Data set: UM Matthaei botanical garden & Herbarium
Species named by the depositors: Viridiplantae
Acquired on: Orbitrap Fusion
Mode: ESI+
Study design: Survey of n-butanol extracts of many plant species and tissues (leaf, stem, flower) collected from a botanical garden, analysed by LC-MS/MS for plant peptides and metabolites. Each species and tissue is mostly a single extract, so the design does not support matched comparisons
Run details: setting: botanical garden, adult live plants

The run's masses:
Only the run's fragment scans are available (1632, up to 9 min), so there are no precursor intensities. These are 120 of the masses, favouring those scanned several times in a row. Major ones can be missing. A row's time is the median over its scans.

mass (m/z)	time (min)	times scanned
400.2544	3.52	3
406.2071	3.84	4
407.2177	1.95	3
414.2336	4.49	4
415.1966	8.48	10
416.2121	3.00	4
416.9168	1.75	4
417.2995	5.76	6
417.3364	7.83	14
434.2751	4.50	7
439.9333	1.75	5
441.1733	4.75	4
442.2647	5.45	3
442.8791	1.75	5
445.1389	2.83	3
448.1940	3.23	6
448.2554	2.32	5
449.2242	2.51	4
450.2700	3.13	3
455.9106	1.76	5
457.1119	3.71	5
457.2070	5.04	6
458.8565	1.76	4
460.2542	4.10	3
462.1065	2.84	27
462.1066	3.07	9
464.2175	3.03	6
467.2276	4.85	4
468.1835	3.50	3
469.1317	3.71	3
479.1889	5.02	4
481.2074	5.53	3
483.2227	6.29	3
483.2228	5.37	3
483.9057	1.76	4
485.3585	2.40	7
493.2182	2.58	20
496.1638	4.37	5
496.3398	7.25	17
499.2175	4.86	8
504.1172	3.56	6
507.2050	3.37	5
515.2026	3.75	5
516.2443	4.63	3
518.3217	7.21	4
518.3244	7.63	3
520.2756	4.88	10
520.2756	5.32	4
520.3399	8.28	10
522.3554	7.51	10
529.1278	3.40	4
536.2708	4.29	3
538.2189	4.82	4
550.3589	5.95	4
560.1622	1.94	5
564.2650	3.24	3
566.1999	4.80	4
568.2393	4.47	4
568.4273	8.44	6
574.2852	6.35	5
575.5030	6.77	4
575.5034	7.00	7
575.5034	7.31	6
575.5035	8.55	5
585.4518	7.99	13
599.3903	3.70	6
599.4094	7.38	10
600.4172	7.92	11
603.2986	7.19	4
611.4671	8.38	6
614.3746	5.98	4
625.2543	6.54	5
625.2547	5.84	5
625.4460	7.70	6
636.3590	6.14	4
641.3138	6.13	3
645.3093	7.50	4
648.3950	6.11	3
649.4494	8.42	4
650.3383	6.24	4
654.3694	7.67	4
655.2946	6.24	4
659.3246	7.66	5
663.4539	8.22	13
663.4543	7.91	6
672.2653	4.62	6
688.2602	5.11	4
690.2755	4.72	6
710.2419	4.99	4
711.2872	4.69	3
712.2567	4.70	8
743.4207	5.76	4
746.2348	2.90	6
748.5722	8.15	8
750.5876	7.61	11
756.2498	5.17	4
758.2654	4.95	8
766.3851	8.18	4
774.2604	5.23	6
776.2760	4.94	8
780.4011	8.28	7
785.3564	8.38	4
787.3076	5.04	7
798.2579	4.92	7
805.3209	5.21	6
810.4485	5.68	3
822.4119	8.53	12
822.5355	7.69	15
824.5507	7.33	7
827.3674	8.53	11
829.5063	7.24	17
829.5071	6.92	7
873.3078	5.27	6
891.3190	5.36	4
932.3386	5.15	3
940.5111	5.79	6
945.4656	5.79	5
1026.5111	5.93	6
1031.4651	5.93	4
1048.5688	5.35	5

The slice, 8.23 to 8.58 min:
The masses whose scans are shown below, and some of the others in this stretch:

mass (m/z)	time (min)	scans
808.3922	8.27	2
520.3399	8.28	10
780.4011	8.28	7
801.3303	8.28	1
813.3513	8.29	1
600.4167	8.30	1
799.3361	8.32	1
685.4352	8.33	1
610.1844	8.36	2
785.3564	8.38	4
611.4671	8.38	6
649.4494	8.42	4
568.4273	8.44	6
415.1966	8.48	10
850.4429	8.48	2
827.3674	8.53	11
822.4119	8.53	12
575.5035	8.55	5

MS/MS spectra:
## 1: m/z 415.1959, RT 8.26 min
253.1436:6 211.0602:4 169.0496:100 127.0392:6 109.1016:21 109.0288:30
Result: The ion is C20H31O9+. Confidence 0.99.
Assigned peaks: m/z 109.0288 C6H5O2+; m/z 109.1016 C8H13+; m/z 127.0392 C6H7O3+; m/z 169.0496 C8H9O4+; m/z 211.0602 C10H11O5+; m/z 253.1436 C14H21O4+

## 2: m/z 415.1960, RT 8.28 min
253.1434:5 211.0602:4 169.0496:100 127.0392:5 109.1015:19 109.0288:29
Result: The ion is C20H31O9+. Confidence 0.99.
Assigned peaks: m/z 109.0288 C6H5O2+; m/z 109.1015 C8H13+; m/z 127.0392 C6H7O3+; m/z 169.0496 C8H9O4+; m/z 211.0602 C10H11O5+; m/z 253.1434 C14H21O4+

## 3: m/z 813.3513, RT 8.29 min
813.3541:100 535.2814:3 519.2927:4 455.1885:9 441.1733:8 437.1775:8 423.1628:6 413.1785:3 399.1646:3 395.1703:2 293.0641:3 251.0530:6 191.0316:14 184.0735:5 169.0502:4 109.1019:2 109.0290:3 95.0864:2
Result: Low-mass fragments fit 169.0502 C8H9O4+, 109.0290 C6H5O2+.

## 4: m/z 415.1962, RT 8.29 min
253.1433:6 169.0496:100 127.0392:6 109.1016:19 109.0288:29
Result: The ion is C20H31O9+. Confidence 0.99.
Assigned peaks: m/z 109.0288 C6H5O2+; m/z 109.1016 C8H13+; m/z 127.0392 C6H7O3+; m/z 169.0496 C8H9O4+; m/z 253.1433 C14H21O4+

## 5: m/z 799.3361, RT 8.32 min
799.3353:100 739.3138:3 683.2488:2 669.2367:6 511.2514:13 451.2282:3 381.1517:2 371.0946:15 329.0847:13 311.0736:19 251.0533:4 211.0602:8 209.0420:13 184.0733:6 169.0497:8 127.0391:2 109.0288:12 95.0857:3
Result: Likely formula C36H56O18 ([M+Na]+, ion C36H56NaO18+). Confidence 0.95.
Assigned peaks: m/z 95.0857 C7H11+; m/z 109.0288 C6H5O2+; m/z 127.0391 C6H7O3+; m/z 169.0497 C8H9O4+; m/z 209.0420 C8H10NaO5+; m/z 211.0602 C10H11O5+; m/z 251.0533 C10H12NaO6+; m/z 311.0736 C12H16NaO8+; m/z 329.0847 C12H18NaO9+; m/z 371.0946 C14H20NaO10+; m/z 381.1517 C17H26NaO8+; m/z 511.2514 C24H40NaO10+; m/z 669.2367 C29H42NaO16+; m/z 739.3138 C34H52NaO16+ (loss of C2H4O2); m/z 799.3353 C36H56NaO18+ precursor

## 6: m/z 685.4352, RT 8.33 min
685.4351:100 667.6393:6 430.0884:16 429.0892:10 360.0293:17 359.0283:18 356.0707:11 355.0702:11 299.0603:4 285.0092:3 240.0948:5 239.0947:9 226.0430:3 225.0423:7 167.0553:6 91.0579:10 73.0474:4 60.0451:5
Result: The ion is C42H63NaO4P+. Another ion of the same compound would help confirm this.

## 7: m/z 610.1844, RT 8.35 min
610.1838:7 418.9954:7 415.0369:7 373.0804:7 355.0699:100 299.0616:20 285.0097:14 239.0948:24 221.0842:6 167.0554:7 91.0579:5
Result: Likely siloxane background ion. Confidence 0.95.

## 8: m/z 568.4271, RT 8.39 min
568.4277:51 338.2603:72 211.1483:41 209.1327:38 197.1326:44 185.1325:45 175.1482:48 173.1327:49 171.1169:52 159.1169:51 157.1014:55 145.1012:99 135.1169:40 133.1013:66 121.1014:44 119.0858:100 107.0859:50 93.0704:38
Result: Low-mass fragments fit 173.1327 C13H17+, 171.1169 C13H15+, 159.1169 C12H15+, 157.1014 C12H13+, 145.1012 C11H13+, 135.1169 C10H15+, 133.1013 C10H13+, 121.1014 C9H13+, 119.0858 C9H11+, 107.0859 C8H11+, 93.0704 C7H9+. Candidate ion formulas, none certain: C38H54N3O+, score 0.08.

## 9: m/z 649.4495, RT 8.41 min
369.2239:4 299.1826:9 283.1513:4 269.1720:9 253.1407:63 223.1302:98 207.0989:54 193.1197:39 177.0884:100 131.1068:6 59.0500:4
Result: Low-mass fragments fit 131.1068 C7H15O2+.

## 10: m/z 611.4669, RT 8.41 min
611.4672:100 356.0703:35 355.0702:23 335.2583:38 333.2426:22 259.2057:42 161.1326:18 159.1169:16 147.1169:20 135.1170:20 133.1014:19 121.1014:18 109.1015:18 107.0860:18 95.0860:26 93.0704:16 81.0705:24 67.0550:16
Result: The ion is C39H63O5+. Confidence 0.99.
Assigned peaks: m/z 67.0550 C5H7+; m/z 81.0705 C6H9+; m/z 93.0704 C7H9+; m/z 95.0860 C7H11+; m/z 107.0860 C8H11+; m/z 109.1015 C8H13+; m/z 121.1014 C9H13+; m/z 133.1014 C10H13+; m/z 135.1170 C10H15+; m/z 147.1169 C11H15+; m/z 159.1169 C12H15+; m/z 161.1326 C12H17+; m/z 259.2057 C18H27O+; m/z 333.2426 C21H33O3+; m/z 335.2583 C21H35O3+; m/z 611.4672 C39H63O5+ precursor

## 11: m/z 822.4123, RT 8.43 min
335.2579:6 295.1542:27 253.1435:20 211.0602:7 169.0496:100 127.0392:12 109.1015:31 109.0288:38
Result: Likely formula C38H60O18 ([M+NH4]+, ion C38H64NO18+). Confidence 0.92.
Assigned peaks: m/z 109.0288 C6H5O2+; m/z 109.1015 C8H13+; m/z 127.0392 C6H7O3+; m/z 169.0496 C8H9O4+; m/z 211.0602 C10H11O5+; m/z 253.1435 C14H21O4+; m/z 295.1542 C16H23O5+; m/z 335.2579 C21H35O3+

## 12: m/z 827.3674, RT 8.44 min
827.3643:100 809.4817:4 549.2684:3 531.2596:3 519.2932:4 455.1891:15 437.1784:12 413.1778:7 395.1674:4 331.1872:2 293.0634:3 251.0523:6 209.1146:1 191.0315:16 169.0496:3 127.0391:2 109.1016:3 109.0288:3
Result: Comes out with scan 11, and the two masses fit one molecule, C38H60O18, as [M+NH4]+ there and [M+Na]+ here. So this ion is probably C38H60NaO18+.
Assigned peaks: m/z 109.0288 C6H5O2+; m/z 109.1016 C8H13+; m/z 127.0391 C6H7O3+; m/z 169.0496 C8H9O4+; m/z 191.0315 C8H8NaO4+; m/z 209.1146 C10H18NaO3+; m/z 251.0523 C10H12NaO6+; m/z 293.0634 C12H14NaO7+; m/z 395.1674 C18H28NaO8+; m/z 413.1778 C18H30NaO9+; m/z 437.1784 C20H30NaO9+; m/z 455.1891 C20H32NaO10+; m/z 519.2932 C27H44NaO8+; m/z 531.2596 C29H39O9+; m/z 549.2684 C27H42NaO10+; m/z 827.3643 C38H60NaO18+ precursor

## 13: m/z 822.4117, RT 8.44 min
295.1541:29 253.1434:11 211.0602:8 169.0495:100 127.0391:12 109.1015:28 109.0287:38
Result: Likely formula C38H60O18 ([M+NH4]+, ion C38H64NO18+). Confidence 0.93.
Assigned peaks: m/z 109.0287 C6H5O2+; m/z 109.1015 C8H13+; m/z 127.0391 C6H7O3+; m/z 169.0495 C8H9O4+; m/z 211.0602 C10H11O5+; m/z 253.1434 C14H21O4+; m/z 295.1541 C16H23O5+

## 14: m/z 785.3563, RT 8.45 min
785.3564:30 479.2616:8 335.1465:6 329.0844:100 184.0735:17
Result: Likely formula C36H58O17 ([M+Na]+, ion C36H58NaO17+). A better scan would help confirm this. Confidence 0.77.
Assigned peaks: m/z 329.0844 C12H18NaO9+; m/z 335.1465 C16H24NaO6+; m/z 479.2616 C24H40NaO8+; m/z 785.3564 C36H58NaO17+ precursor

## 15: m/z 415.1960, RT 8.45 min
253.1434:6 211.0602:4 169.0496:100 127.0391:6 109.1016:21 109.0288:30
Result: The ion is C20H31O9+. Confidence 0.99.
Assigned peaks: m/z 109.0288 C6H5O2+; m/z 109.1016 C8H13+; m/z 127.0391 C6H7O3+; m/z 169.0496 C8H9O4+; m/z 211.0602 C10H11O5+; m/z 253.1434 C14H21O4+

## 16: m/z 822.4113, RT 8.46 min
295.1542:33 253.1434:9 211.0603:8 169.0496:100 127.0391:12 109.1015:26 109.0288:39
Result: Likely formula C38H60O18 ([M+NH4]+, ion C38H64NO18+). Confidence 0.93.
Assigned peaks: m/z 109.0288 C6H5O2+; m/z 109.1015 C8H13+; m/z 127.0391 C6H7O3+; m/z 169.0496 C8H9O4+; m/z 211.0603 C10H11O5+; m/z 253.1434 C14H21O4+; m/z 295.1542 C16H23O5+

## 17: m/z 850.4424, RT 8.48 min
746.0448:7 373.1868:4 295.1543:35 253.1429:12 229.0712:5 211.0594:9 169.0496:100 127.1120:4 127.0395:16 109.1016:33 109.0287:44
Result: Likely formula C40H64O18 ([M+NH4]+, ion C40H68NO18+). Confidence 0.88.
Assigned peaks: m/z 109.0287 C6H5O2+; m/z 109.1016 C8H13+; m/z 127.0395 C6H7O3+; m/z 127.1120 C8H15O+; m/z 169.0496 C8H9O4+; m/z 229.0712 C10H13O6+; m/z 253.1429 C14H21O4+; m/z 295.1543 C16H23O5+; m/z 373.1868 C18H29O8+

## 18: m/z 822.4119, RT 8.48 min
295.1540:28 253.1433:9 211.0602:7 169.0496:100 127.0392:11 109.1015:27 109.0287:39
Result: Likely formula C38H60O18 ([M+NH4]+, ion C38H64NO18+). Confidence 0.93.
Assigned peaks: m/z 109.0287 C6H5O2+; m/z 109.1015 C8H13+; m/z 127.0392 C6H7O3+; m/z 169.0496 C8H9O4+; m/z 211.0602 C10H11O5+; m/z 253.1433 C14H21O4+; m/z 295.1540 C16H23O5+

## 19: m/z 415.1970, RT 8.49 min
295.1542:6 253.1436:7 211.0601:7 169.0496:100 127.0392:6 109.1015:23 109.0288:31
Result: The ion is C20H31O9+. Confidence 0.99.
Assigned peaks: m/z 109.0288 C6H5O2+; m/z 109.1015 C8H13+; m/z 127.0392 C6H7O3+; m/z 169.0496 C8H9O4+; m/z 211.0601 C10H11O5+; m/z 253.1436 C14H21O4+; m/z 295.1542 C16H23O5+

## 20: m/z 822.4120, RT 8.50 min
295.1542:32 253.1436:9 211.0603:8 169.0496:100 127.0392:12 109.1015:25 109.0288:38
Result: Likely formula C38H60O18 ([M+NH4]+, ion C38H64NO18+). Confidence 0.93.
Assigned peaks: m/z 109.0288 C6H5O2+; m/z 109.1015 C8H13+; m/z 127.0392 C6H7O3+; m/z 169.0496 C8H9O4+; m/z 211.0603 C10H11O5+; m/z 253.1436 C14H21O4+; m/z 295.1542 C16H23O5+

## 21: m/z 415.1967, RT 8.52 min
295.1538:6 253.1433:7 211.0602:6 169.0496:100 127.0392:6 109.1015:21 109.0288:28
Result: The ion is C20H31O9+. Confidence 0.99.
Assigned peaks: m/z 109.0288 C6H5O2+; m/z 109.1015 C8H13+; m/z 127.0392 C6H7O3+; m/z 169.0496 C8H9O4+; m/z 211.0602 C10H11O5+; m/z 253.1433 C14H21O4+; m/z 295.1538 C16H23O5+

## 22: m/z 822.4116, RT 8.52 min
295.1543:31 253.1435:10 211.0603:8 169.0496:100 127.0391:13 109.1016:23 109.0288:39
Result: Likely formula C38H60O18 ([M+NH4]+, ion C38H64NO18+). Confidence 0.93.
Assigned peaks: m/z 109.0288 C6H5O2+; m/z 109.1016 C8H13+; m/z 127.0391 C6H7O3+; m/z 169.0496 C8H9O4+; m/z 211.0603 C10H11O5+; m/z 253.1435 C14H21O4+; m/z 295.1543 C16H23O5+

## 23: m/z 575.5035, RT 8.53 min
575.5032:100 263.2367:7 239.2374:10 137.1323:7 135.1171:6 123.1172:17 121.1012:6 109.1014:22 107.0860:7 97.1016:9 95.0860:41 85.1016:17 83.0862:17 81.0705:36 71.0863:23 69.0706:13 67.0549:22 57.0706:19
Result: Likely formula C37H68O5 ([M+H-H2O]+, ion C37H67O4+). Confidence 0.95. Likely class: Glycerolipids.
Assigned peaks: m/z 57.0706 C4H9+; m/z 67.0549 C5H7+; m/z 69.0706 C5H9+; m/z 71.0863 C5H11+; m/z 81.0705 C6H9+; m/z 83.0862 C6H11+; m/z 85.1016 C6H13+; m/z 95.0860 C7H11+; m/z 97.1016 C7H13+; m/z 107.0860 C8H11+; m/z 109.1014 C8H13+; m/z 121.1012 C9H13+; m/z 123.1172 C9H15+; m/z 135.1171 C10H15+; m/z 137.1323 C10H17+; m/z 239.2374 C16H31O+; m/z 263.2367 C18H31O+; m/z 575.5032 C37H67O4+ precursor

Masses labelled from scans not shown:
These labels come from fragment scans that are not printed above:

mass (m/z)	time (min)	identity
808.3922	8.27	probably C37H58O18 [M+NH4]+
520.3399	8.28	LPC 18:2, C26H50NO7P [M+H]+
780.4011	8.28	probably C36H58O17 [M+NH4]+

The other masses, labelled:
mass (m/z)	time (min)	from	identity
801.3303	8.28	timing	probably [M+K]+ of the molecule that gives 780.4011 (C36H58O17)
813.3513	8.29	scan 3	no label
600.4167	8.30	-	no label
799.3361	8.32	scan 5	probably C36H56O18 [M+Na]+
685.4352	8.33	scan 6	probably C42H63NaO4P+
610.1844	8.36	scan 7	probably a siloxane background ion
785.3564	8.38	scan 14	probably C36H58O17 [M+Na]+
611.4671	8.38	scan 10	C39H63O5+
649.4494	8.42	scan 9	no label
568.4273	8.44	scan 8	no label
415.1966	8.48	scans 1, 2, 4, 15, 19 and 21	C20H31O9+
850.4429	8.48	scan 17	probably C40H64O18 [M+NH4]+
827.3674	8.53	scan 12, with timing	probably [M+Na]+ of the molecule that gives 822.4119 (C38H60O18)
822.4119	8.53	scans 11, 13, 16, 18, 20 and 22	probably C38H60O18 [M+NH4]+
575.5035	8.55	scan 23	probably C37H68O5 [M+H-H2O]+

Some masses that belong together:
- At 8.28 min, 2 masses probably come from one molecule, C36H58O17: 780.4011 [M+NH4]+ and 801.3303 [M+K]+.
- At 8.53 min, 2 masses probably come from one molecule, C38H60O18: 822.4119 [M+NH4]+ and 827.3674 [M+Na]+.